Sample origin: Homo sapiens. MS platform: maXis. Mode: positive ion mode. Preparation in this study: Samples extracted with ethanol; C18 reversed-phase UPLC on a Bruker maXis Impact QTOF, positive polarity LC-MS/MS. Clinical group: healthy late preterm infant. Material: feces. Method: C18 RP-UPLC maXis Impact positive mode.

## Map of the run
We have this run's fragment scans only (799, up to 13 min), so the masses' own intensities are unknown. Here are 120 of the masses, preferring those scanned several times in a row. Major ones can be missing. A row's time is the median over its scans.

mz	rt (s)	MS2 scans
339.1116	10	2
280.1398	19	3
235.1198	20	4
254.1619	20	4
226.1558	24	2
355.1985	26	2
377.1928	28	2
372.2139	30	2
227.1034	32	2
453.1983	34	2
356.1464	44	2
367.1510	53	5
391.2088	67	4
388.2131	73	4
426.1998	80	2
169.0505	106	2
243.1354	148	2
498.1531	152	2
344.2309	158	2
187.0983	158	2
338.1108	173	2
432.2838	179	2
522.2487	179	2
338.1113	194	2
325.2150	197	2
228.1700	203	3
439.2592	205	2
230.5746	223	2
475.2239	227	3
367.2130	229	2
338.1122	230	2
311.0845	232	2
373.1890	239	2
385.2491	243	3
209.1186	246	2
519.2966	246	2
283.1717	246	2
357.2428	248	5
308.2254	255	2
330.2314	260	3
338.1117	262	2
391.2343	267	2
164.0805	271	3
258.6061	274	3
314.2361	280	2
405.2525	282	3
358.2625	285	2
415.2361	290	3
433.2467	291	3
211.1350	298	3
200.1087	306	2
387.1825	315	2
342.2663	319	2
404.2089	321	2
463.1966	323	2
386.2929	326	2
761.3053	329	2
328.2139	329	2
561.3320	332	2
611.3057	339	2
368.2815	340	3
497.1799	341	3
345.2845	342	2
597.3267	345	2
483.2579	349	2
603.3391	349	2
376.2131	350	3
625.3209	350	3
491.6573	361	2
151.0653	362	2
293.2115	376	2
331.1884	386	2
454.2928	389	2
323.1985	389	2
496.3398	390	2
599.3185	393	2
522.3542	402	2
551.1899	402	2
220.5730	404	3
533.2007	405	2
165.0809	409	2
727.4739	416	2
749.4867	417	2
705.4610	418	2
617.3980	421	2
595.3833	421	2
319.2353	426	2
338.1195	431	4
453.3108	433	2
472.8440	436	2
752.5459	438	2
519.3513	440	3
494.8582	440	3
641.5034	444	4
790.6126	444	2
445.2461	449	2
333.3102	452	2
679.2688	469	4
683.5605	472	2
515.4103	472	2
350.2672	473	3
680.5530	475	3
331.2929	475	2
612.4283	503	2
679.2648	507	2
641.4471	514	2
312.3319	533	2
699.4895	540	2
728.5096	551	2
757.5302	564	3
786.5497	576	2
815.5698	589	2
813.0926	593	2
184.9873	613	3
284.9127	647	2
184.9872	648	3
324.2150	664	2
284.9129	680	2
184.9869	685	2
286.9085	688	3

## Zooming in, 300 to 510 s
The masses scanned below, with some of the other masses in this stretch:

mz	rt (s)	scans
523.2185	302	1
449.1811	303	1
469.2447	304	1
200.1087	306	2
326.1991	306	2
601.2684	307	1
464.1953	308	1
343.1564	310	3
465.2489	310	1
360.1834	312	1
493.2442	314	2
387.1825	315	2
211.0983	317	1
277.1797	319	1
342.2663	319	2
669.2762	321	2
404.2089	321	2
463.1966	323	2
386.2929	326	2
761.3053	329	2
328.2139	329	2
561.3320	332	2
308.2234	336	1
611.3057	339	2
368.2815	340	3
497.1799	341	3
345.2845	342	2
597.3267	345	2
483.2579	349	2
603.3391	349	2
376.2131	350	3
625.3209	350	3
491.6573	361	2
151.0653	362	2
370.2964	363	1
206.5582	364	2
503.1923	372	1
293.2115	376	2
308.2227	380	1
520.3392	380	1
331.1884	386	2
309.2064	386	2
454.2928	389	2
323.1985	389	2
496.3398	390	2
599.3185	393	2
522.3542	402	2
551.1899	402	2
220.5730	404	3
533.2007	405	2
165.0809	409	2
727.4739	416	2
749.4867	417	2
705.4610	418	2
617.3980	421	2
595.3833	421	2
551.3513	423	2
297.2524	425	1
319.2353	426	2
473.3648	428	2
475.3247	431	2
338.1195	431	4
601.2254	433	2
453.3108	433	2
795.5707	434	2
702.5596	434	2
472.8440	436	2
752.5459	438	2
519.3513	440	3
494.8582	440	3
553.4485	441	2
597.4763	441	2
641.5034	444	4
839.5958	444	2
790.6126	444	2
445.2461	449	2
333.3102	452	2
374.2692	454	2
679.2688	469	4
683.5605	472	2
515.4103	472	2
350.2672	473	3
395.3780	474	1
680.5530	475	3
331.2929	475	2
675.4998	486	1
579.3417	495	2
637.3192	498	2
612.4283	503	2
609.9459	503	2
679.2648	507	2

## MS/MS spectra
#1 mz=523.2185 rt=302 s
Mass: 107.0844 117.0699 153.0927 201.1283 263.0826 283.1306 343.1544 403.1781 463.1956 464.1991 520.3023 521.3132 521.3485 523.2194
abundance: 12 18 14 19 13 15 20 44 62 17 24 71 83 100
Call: Ion C24H36NaO11+, likely [M+Na]+ of C24H36O11; structure open. Estimated probability 0.71.
Fragment ions: 117.0699: C9H9+; 153.0927: C9H13O2+; 201.1283: C14H17O+; 283.1306: C16H20NaO3+; 343.1544: C18H24NaO5+; 403.1781: C22H27O7+; 463.1956: C22H32NaO9+; 523.2194: C24H36NaO11+ (precursor)

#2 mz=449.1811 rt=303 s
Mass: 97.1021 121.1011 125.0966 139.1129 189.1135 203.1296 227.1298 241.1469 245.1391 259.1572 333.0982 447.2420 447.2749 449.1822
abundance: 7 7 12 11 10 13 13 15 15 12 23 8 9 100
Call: Best ion formula, uncertain: C21H30NaO9+. A better scan would help confirm this. Estimated probability 0.88.
Fragment ions: 97.1021: C7H13+; 121.1011: C9H13+; 125.0966: C8H13O+; 139.1129: C9H15O+; 189.1135: C9H17O4+; 203.1296: C10H19O4+; 227.1298: C12H19O4+; 245.1391: C12H21O5+; 333.0982: C15H18NaO7+; 449.1822: C21H30NaO9+ (precursor)

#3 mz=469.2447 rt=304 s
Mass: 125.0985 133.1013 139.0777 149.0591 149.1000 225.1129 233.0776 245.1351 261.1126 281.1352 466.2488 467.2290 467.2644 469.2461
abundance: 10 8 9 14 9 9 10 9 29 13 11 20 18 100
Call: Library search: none. No confident formula.

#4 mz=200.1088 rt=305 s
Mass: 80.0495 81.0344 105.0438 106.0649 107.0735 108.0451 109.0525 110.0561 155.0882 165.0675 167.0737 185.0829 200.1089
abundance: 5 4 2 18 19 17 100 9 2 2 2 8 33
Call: [M+H]+ of C13H13NO; a weak lead is 3-(4-methylanilino)phenol, Cc1ccc(Nc2cccc(O)c2)cc1 or something close to it. Estimated probability 0.51.
Fragment ions: 80.0495: C5H6N+; 106.0649: C7H8N+; 108.0451: C6H6NO+; 200.1089: C13H14NO+ (precursor)

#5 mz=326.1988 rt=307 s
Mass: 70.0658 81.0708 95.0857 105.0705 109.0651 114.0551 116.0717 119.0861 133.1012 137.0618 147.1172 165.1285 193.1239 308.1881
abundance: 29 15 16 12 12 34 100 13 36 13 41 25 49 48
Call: Ion formula C17H28NO5+; adduct and structure open. Estimated probability 0.97. Class: Carboxylic acids and derivatives. A better scan would help confirm this.
Fragment ions: 70.0658: C4H8N+; 81.0708: C6H9+; 95.0857: C7H11+; 105.0705: C8H9+; 109.0651: C7H9O+; 114.0551: C5H8NO2+; 116.0717: C5H10NO2+; 119.0861: C9H11+; 133.1012: C10H13+; 147.1172: C11H15+; 165.1285: C11H17O+; 193.1239: C12H17O2+; 308.1881: C17H26NO4+

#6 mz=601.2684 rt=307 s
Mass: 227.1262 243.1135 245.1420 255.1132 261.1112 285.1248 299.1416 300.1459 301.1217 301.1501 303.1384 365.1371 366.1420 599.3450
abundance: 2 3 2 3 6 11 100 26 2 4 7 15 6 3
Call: Ion C33H37N4O7+, likely [M+H]+ of C33H36N4O7; structure open. Estimated probability 0.72.
Structure candidates for C33H36N4O7 [M+H]+, most likely first: 0.10 C=CC1=C(C)C(=Cc2[nH]c(Cc3[nH]c(C=C4NC(=O)C(C)=C4C=C)c(C)c3CCC(=O)O)c(CCC(=O)O)c2C)[NH+]([O-])C1=O; 0.07 C=CC1=C(C)C(=Cc2[nH]c(Cc3[nH]c(C=C4NC(=O)C(C)=C4C4CO4)c(C)c3CCC(=O)O)c(CCC(=O)O)c2C)NC1=O (in silico); 0.03 C=CC1=C(C)C(=O)NC1=Cc1[nH]c(Cc2[nH]c(C=C3NC(=O)C(C4CO4)=C3C)c(C)c2CCC(=O)O)c(CCC(=O)O)c1C (in silico); 0.80 not listed
Fragment ions: 285.1248: C16H17N2O3+; 303.1384: C21H19O2+

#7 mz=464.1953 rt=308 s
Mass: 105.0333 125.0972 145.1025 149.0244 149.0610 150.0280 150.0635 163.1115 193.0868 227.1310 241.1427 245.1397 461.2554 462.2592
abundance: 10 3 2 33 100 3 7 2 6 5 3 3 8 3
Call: Ion C23H30NO9+, likely [M+NH4]+ of C23H26O9; structure open. Estimated probability 0.96.
Fragment ions: 105.0333: C7H5O+; 149.0244: C8H5O3+; 149.0610: C9H9O2+; 193.0868: C11H13O3+

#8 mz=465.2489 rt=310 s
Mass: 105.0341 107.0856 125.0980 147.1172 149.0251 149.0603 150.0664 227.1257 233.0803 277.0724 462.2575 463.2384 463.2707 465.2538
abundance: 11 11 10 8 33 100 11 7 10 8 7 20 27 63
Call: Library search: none. No confident formula. Small ions: 147.1172 C11H15+.

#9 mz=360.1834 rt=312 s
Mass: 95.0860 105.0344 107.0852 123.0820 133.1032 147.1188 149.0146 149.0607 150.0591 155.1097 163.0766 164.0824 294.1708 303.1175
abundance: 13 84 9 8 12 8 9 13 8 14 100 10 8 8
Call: Best ion formula, uncertain: C20H26NO5+. Another ion of the same compound would help confirm this. Estimated probability 0.63.
Fragment ions: 95.0860: C7H11+; 105.0344: C7H5O+; 107.0852: C8H11+; 123.0820: C8H11O+; 149.0607: C9H9O2+; 163.0766: C10H11O2+; 294.1708: C16H24NO4+

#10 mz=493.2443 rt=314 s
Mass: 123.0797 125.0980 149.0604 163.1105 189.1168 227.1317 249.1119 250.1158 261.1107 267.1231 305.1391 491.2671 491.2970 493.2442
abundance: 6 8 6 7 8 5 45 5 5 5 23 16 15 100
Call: Best ion formula, uncertain: C24H38NaO9+. A better scan would help confirm this. Estimated probability 0.71.
Fragment ions: 149.0604: C9H9O2+; 163.1105: C9H16NaO+; 493.2442: C24H38NaO9+ (precursor)

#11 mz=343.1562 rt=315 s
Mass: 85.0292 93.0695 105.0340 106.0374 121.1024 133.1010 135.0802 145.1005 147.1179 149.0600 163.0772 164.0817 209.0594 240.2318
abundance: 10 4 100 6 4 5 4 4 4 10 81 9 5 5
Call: Tentatively Di(propylene glycol) dibenzoate, CC(COCC(C)OC(=O)c1ccccc1)OC(=O)c1ccccc1 (C20H22O5, [M+H]+). Estimated probability 0.58.
Structure candidates for C20H22O5 [M+H]+, most likely first: 0.58 Di(propylene glycol) dibenzoate, CC(COCC(C)OC(=O)c1ccccc1)OC(=O)c1ccccc1; 0.11 2-(2-benzoyloxypropoxy)propyl benzoate, CC(COC(=O)c1ccccc1)OCC(C)OC(=O)c1ccccc1; 0.10 3-(3-benzoyloxypropoxy)propyl benzoate, O=C(OCCCOCCCOC(=O)c1ccccc1)c1ccccc1; 0.09 2-(1-benzoyloxypropan-2-yloxy)propyl benzoate, CC(COC(=O)c1ccccc1)OC(C)COC(=O)c1ccccc1; 0.12 not listed
Fragment ions: 85.0292: C4H5O2+; 93.0695: C7H9+; 105.0340: C7H5O+; 121.1024: C9H13+; 133.1010: C10H13+; 135.0802: C9H11O+; 149.0600: C9H9O2+; 163.0772: C10H11O2+; 209.0594: C14H9O2+

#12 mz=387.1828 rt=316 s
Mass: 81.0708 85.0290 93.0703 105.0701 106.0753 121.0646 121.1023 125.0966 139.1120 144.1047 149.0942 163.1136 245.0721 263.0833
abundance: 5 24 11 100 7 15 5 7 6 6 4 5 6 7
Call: Ion C22H27O6+, likely [M+H]+ of C22H26O6; structure open. Estimated probability 0.76.
Structure candidates for C22H26O6 [M+H]+, most likely first: 0.48 Cc1ccc(C2OC3COC(c4ccc(C)cc4)OC3C(C(O)CO)O2)cc1; 0.04 Cc1ccccc1C1OC2COC(c3ccccc3C)OC2C(C(O)CO)O1; 0.04 Cc1ccc(COC2OC3COC(c4ccc(C)cc4)OC3C(O)C2O)cc1; 0.04 Cc1ccc(C2OCC(C(O)C(O)C3COC(c4ccc(C)cc4)O3)O2)cc1; 0.03 Cc1ccc(C2OCC(C3OC(c4ccc(C)cc4)OC3C(O)CO)O2)cc1; 0.37 not listed
Fragment ions: 81.0708: C6H9+; 85.0290: C4H5O2+; 93.0703: C7H9+; 105.0701: C8H9+; 121.0646: C8H9O+; 121.1023: C9H13+; 125.0966: C8H13O+; 139.1120: C9H15O+; 163.1136: C11H15O+

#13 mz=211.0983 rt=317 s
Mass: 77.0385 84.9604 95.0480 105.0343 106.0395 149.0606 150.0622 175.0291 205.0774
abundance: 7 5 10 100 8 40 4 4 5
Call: [M+H]+ of C11H14O4, probably 2-(2-Hydroxyethoxy)ethyl benzoate, O=C(OCCOCCO)c1ccccc1. Estimated probability 0.74.
Structure candidates for C11H14O4 [M+H]+, most likely first: 0.74 2-(2-Hydroxyethoxy)ethyl benzoate, O=C(OCCOCCO)c1ccccc1; 0.26 not listed
Fragment ions: 77.0385: C6H5+ phenyl; 95.0480: C6H7O+; 105.0343: C7H5O+ benzoyl; 149.0606: C9H9O2+

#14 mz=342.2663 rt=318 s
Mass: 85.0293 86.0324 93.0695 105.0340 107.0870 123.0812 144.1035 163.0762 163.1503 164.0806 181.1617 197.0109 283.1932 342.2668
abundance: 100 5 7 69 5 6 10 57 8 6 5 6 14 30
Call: Level 3: CAR 12:1 | C19H35NO4 | [M+H]+.
Fragment ions: 85.0293: C4H5O2+; 93.0695: C7H9+; 105.0340: C7H5O+; 107.0870: C8H11+; 123.0812: C8H11O+; 144.1035: C7H14NO2+; 163.0762: C10H11O2+; 283.1932: C16H27O4+; 342.2668: C19H36NO4+ (precursor)

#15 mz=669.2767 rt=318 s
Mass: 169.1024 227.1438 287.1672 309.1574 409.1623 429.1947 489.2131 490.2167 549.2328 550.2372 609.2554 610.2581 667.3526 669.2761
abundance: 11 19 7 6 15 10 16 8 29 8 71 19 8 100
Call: Best ion formula, uncertain: C30H46NaO15+. Estimated probability 0.69.
Fragment ions: 169.1024: C13H13+; 227.1438: C16H19O+; 287.1672: C18H23O3+; 309.1574: C13H25O8+; 429.1947: C17H33O12+; 489.2131: C24H34NaO9+; 669.2761: C30H46NaO15+ (precursor)

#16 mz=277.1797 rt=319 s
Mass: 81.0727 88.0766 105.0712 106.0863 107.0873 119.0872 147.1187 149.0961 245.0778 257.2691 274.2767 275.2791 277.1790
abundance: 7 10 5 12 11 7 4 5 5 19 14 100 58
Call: Ion formula C15H26NaO3+; adduct and structure open. Much of the strong signal is not assigned to this ion.

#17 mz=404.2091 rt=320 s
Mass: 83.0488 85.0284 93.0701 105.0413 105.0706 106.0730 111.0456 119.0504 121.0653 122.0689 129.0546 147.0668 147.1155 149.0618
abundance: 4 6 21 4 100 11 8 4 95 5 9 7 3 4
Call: Ion formula C22H30NO6+; adduct and structure open. Estimated probability 1.00.
Fragment ions: 83.0488: C5H7O+; 85.0284: C4H5O2+; 93.0701: C7H9+; 105.0706: C8H9+; 111.0456: C6H7O2+; 119.0504: C8H7O+; 121.0653: C8H9O+; 129.0546: C6H9O3+; 147.0668: C6H11O4+

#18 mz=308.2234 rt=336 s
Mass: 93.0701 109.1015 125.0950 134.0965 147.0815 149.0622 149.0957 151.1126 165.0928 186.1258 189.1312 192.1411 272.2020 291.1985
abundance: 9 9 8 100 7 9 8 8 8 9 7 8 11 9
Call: Best ion formula, uncertain: C18H30NO3+. Estimated probability 0.85.
Fragment ions: 93.0701: C7H9+; 109.1015: C8H13+; 125.0950: C8H13O+; 134.0965: C9H12N+; 147.0815: C10H11O+; 149.0957: C10H13O+; 151.1126: C10H15O+; 165.0928: C10H13O2+; 272.2020: C18H26NO+; 291.1985: C18H27O3+

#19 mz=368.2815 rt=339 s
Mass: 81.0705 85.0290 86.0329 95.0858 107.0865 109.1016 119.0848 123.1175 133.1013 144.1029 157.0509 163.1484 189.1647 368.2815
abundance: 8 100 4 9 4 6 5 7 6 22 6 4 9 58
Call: Level 3: CAR 14:2 | C21H37NO4 | [M+H]+.
Fragment ions: 81.0705: C6H9+; 85.0290: C4H5O2+; 95.0858: C7H11+; 107.0865: C8H11+; 109.1016: C8H13+; 119.0848: C9H11+; 123.1175: C9H15+; 133.1013: C10H13+; 144.1029: C7H14NO2+; 157.0509: C7H9O4+; 163.1484: C12H19+; 189.1647: C14H21+; 368.2815: C21H38NO4+ (precursor)

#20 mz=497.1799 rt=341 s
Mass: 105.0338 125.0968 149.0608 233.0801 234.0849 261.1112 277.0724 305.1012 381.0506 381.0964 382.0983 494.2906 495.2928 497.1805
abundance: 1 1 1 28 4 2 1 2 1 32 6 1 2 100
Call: Ion C25H30NaO9+, likely [M+Na]+ of C25H30O9; structure open. Estimated probability 0.91.
Fragment ions: 105.0338: C7H5O+; 277.0724: C14H13O6+; 381.0964: C19H18NaO7+; 497.1805: C25H30NaO9+ (precursor)

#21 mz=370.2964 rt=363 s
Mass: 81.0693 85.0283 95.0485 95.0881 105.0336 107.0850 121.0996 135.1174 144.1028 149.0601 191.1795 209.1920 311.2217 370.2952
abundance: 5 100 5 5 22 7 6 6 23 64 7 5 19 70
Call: Level 3: CAR 14:1 | C21H39NO4 | [M+H]+.
Fragment ions: 81.0693: C6H9+; 85.0283: C4H5O2+; 95.0485: C6H7O+; 105.0336: C7H5O+; 107.0850: C8H11+; 135.1174: C10H15+; 144.1028: C7H14NO2+; 149.0601: C9H9O2+; 191.1795: C14H23+; 209.1920: C14H25O+; 311.2217: C18H31O4+; 370.2952: C21H40NO4+ (precursor)

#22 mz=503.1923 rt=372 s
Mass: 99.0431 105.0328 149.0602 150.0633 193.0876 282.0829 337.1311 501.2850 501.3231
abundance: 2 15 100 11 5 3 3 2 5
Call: Ion C26H31O10+, likely [M+H]+ of C26H30O10; structure open. Estimated probability 0.96. Class: Benzene and substituted derivatives.
Structure candidates for C26H30O10 [M+H]+, most likely first: 0.22 O=C(CCC(=O)OCCOCCOC(=O)c1ccccc1)OCCOCCOC(=O)c1ccccc1 (in silico); 0.78 not listed
Fragment ions: 105.0328: C7H5O+; 149.0602: C9H9O2+; 193.0876: C11H13O3+

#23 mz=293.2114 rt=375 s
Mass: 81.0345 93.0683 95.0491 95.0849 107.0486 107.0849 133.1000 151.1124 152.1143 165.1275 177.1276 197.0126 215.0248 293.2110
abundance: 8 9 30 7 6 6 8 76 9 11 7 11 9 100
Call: Ion formula C18H29O3+; adduct and structure open. Estimated probability 1.00.
Fragment ions: 81.0345: C5H5O+; 95.0491: C6H7O+; 95.0849: C7H11+; 107.0486: C7H7O+; 107.0849: C8H11+; 133.1000: C10H13+; 151.1124: C10H15O+; 165.1275: C11H17O+; 177.1276: C12H17O+; 293.2110: C18H29O3+ (precursor)

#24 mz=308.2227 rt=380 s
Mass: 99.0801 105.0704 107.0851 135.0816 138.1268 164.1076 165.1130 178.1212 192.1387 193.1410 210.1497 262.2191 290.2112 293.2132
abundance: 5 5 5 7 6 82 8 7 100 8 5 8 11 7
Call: Ion formula C18H30NO3+; adduct and structure open. Estimated probability 1.00.
Fragment ions: 99.0801: C6H11O+; 105.0704: C8H9+; 107.0851: C8H11+; 135.0816: C9H11O+; 138.1268: C9H16N+; 164.1076: C10H14NO+; 192.1387: C12H18NO+; 210.1497: C12H20NO2+; 262.2191: C17H28NO+; 290.2112: C18H28NO2+

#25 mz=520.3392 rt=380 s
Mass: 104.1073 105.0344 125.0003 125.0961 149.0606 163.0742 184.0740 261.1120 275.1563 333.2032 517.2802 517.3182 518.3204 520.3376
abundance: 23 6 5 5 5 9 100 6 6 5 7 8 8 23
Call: Fragments are those of a lysophosphatidylcholine. Mass fits LPC 18:2, C26H50NO7P, as [M+H]+.
Fragment ions: 104.1073: C5H14NO+; 105.0344: C7H5O+; 125.0003: C2H6O4P+; 125.0961: C8H13O+; 149.0606: C9H9O2+; 163.0742: C10H11O2+; 184.0740: C5H15NO4P+; 520.3376: C26H51NO7P+ (precursor)

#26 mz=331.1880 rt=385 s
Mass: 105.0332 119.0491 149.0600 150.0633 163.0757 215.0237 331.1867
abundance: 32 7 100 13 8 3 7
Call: Tentatively 2-(2-heptoxyethoxy)ethyl benzoate, CCCCCCCOCCOCCOC(=O)c1ccccc1 (C18H28O4, [M+Na]+). Estimated probability 0.58.
Structure candidates for C18H28O4 [M+Na]+, most likely first: 0.58 2-(2-heptoxyethoxy)ethyl benzoate, CCCCCCCOCCOCCOC(=O)c1ccccc1; 0.42 not listed
Fragment ions: 105.0332: C7H5O+; 119.0491: C8H7O+; 149.0600: C9H9O2+; 163.0757: C10H11O2+; 331.1867: C18H28NaO4+ (precursor)

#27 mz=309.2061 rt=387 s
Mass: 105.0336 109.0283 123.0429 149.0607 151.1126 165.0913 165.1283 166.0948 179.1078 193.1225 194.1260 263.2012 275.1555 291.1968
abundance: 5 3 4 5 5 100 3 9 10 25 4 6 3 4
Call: Elutes with scan 26, and together they fit one molecule, C18H28O4, as [M+Na]+ there and [M+H]+ here. The ion is then C18H29O4+.
Fragment ions: 105.0336: C7H5O+; 123.0429: C7H7O2+; 149.0607: C9H9O2+; 151.1126: C10H15O+; 165.0913: C10H13O2+; 179.1078: C11H15O2+; 193.1225: C12H17O2+; 263.2012: C17H27O2+

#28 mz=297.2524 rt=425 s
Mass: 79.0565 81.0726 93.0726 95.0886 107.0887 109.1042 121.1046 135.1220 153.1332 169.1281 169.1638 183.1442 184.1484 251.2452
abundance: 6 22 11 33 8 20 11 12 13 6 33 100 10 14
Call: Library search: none. No confident formula. Mass differences fit CH2O2 to 251.2452.

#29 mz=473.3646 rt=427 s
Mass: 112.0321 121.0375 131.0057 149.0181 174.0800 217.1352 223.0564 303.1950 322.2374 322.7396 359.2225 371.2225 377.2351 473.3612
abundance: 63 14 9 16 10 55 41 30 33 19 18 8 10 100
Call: Best ion formula, uncertain: C30H49O4+. A better scan would help confirm this.

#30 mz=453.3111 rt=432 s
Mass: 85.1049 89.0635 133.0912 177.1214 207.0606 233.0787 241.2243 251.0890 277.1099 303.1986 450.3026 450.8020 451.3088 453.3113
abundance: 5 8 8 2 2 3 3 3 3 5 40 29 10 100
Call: Best ion formula, uncertain: C22H45O9+. This spectrum alone may not be enough to confirm it.

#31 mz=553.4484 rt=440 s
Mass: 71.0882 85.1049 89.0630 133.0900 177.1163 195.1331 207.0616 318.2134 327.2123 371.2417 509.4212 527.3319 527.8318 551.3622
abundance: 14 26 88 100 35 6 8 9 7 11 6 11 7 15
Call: Best ion formula, uncertain: C28H61N2O8+. Another ion of the same compound would help confirm this. Much of the strong signal is not assigned to this ion.

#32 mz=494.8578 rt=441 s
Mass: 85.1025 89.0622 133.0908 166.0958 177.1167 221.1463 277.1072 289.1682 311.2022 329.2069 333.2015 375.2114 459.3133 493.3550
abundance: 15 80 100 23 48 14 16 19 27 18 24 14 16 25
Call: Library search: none. No confident formula. Small ions: 85.1025 C6H13+.

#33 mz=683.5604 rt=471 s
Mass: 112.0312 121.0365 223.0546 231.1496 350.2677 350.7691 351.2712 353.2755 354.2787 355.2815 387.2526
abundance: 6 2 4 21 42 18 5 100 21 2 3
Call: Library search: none. Ranked ion formulas (unconfirmed): C39H75N2O7+ 0.14.

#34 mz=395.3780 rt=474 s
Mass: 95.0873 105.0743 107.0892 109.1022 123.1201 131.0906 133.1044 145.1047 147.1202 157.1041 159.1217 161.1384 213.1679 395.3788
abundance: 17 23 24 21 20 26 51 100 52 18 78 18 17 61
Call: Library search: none. No confident formula. Small ions: 109.1022 C8H13+.

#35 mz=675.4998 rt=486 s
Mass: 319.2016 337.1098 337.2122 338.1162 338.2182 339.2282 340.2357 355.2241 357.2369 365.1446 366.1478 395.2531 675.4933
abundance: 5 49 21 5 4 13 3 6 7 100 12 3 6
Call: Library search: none. Ranked ion formulas (unconfirmed): C37H72O8P+ 0.41.

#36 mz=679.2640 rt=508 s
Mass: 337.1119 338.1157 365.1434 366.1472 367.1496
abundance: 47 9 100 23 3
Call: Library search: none. Ranked ion formulas (unconfirmed): C33H43O15+ 0.36.

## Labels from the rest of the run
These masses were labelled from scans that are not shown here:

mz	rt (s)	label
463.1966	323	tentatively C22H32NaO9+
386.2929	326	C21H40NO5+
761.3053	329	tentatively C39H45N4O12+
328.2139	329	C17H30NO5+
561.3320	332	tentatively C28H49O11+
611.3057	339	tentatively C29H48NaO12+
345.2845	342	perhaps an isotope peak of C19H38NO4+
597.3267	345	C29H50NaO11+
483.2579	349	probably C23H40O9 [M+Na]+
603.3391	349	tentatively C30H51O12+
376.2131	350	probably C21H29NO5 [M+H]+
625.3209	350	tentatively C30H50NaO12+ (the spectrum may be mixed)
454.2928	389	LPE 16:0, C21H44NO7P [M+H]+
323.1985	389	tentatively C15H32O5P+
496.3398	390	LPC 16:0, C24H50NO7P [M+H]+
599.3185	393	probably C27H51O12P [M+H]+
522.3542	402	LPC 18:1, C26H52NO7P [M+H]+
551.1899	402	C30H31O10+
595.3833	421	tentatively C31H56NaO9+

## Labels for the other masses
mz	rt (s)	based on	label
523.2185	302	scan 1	probably C24H36O11 [M+Na]+
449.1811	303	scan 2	tentatively C21H30NaO9+
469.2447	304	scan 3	unknown
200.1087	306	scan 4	tentatively 3-(4-methylanilino)phenol or an isomer, C13H13NO [M+H]+
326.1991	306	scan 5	probably C17H28NO5+
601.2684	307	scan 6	probably C33H36N4O7 [M+H]+
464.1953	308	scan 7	probably C23H26O9 [M+NH4]+
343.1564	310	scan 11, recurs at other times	tentatively Di(propylene glycol) dibenzoate, C20H22O5 [M+H]+, usually a lab contaminant (perhaps background, or a peak's tail)
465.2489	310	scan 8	unknown
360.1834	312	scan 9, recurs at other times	tentatively C20H26NO5+ (perhaps background, or a peak's tail)
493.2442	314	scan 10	tentatively C24H38NaO9+
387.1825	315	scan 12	probably C22H26O6 [M+H]+
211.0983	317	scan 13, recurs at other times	likely 2-(2-Hydroxyethoxy)ethyl benzoate, C11H14O4 [M+H]+, usually a lab contaminant (perhaps background, or a peak's tail)
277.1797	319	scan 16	probably C15H26NaO3+ (the spectrum may be mixed)
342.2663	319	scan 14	CAR 12:1, C19H35NO4 [M+H]+
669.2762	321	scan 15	tentatively C30H46NaO15+
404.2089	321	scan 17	C22H30NO6+
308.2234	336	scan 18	tentatively C18H30NO3+
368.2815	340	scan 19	CAR 14:2, C21H37NO4 [M+H]+
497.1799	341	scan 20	probably C25H30O9 [M+Na]+
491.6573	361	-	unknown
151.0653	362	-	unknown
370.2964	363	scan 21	CAR 14:1, C21H39NO4 [M+H]+
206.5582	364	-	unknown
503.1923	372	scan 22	probably C26H30O10 [M+H]+
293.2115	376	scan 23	C18H29O3+
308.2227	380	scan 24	C18H30NO3+
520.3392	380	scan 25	LPC 18:2, C26H50NO7P [M+H]+
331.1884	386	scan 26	tentatively 2-(2-heptoxyethoxy)ethyl benzoate, C18H28O4 [M+Na]+, usually a lab contaminant
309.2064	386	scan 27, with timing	probably [M+H]+ of the molecule that gives 331.1884 (tentatively 2-(2-heptoxyethoxy)ethyl benzoate), usually a lab contaminant
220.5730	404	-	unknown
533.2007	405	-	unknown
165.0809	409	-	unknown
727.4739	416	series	likely a PEG-type polymer or detergent, in a series 44.026 Da apart in neutral mass
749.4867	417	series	likely a PEG-type polymer or detergent, in a series 44.026 Da apart in neutral mass
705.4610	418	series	likely a PEG-type polymer or detergent, in a series 44.026 Da apart in neutral mass
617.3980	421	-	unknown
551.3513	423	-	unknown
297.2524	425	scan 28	unknown
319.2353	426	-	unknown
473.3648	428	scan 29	tentatively C30H49O4+
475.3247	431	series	likely a PEG-type polymer or detergent, in a series 44.026 Da apart in neutral mass
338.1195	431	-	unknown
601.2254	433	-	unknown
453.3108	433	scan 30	tentatively C22H45O9+, in a PEG-type series, so probably a contaminant
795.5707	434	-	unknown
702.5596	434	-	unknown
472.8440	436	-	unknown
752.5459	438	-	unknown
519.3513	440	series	likely a PEG-type polymer or detergent, in a series 44.026 Da apart in neutral mass
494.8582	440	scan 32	unknown
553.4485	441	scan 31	tentatively C28H61N2O8+ (the spectrum may be mixed)
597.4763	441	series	likely a PEG-type polymer or detergent, in a series 44.026 Da apart in neutral mass
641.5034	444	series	likely a PEG-type polymer or detergent, in a series 44.026 Da apart in neutral mass
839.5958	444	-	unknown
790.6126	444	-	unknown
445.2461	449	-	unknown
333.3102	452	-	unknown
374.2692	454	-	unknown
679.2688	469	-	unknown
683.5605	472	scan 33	unknown
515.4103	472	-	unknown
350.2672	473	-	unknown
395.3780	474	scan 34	unknown
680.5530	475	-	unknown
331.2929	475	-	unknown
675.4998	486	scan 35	unknown
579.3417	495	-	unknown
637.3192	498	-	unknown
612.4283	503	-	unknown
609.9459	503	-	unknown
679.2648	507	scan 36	unknown

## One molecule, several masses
- At 386 s, 2 masses probably come from one molecule, tentatively 2-(2-heptoxyethoxy)ethyl benzoate (C18H28O4), usually a lab contaminant: 331.1884 [M+Na]+ and 309.2064 [M+H]+.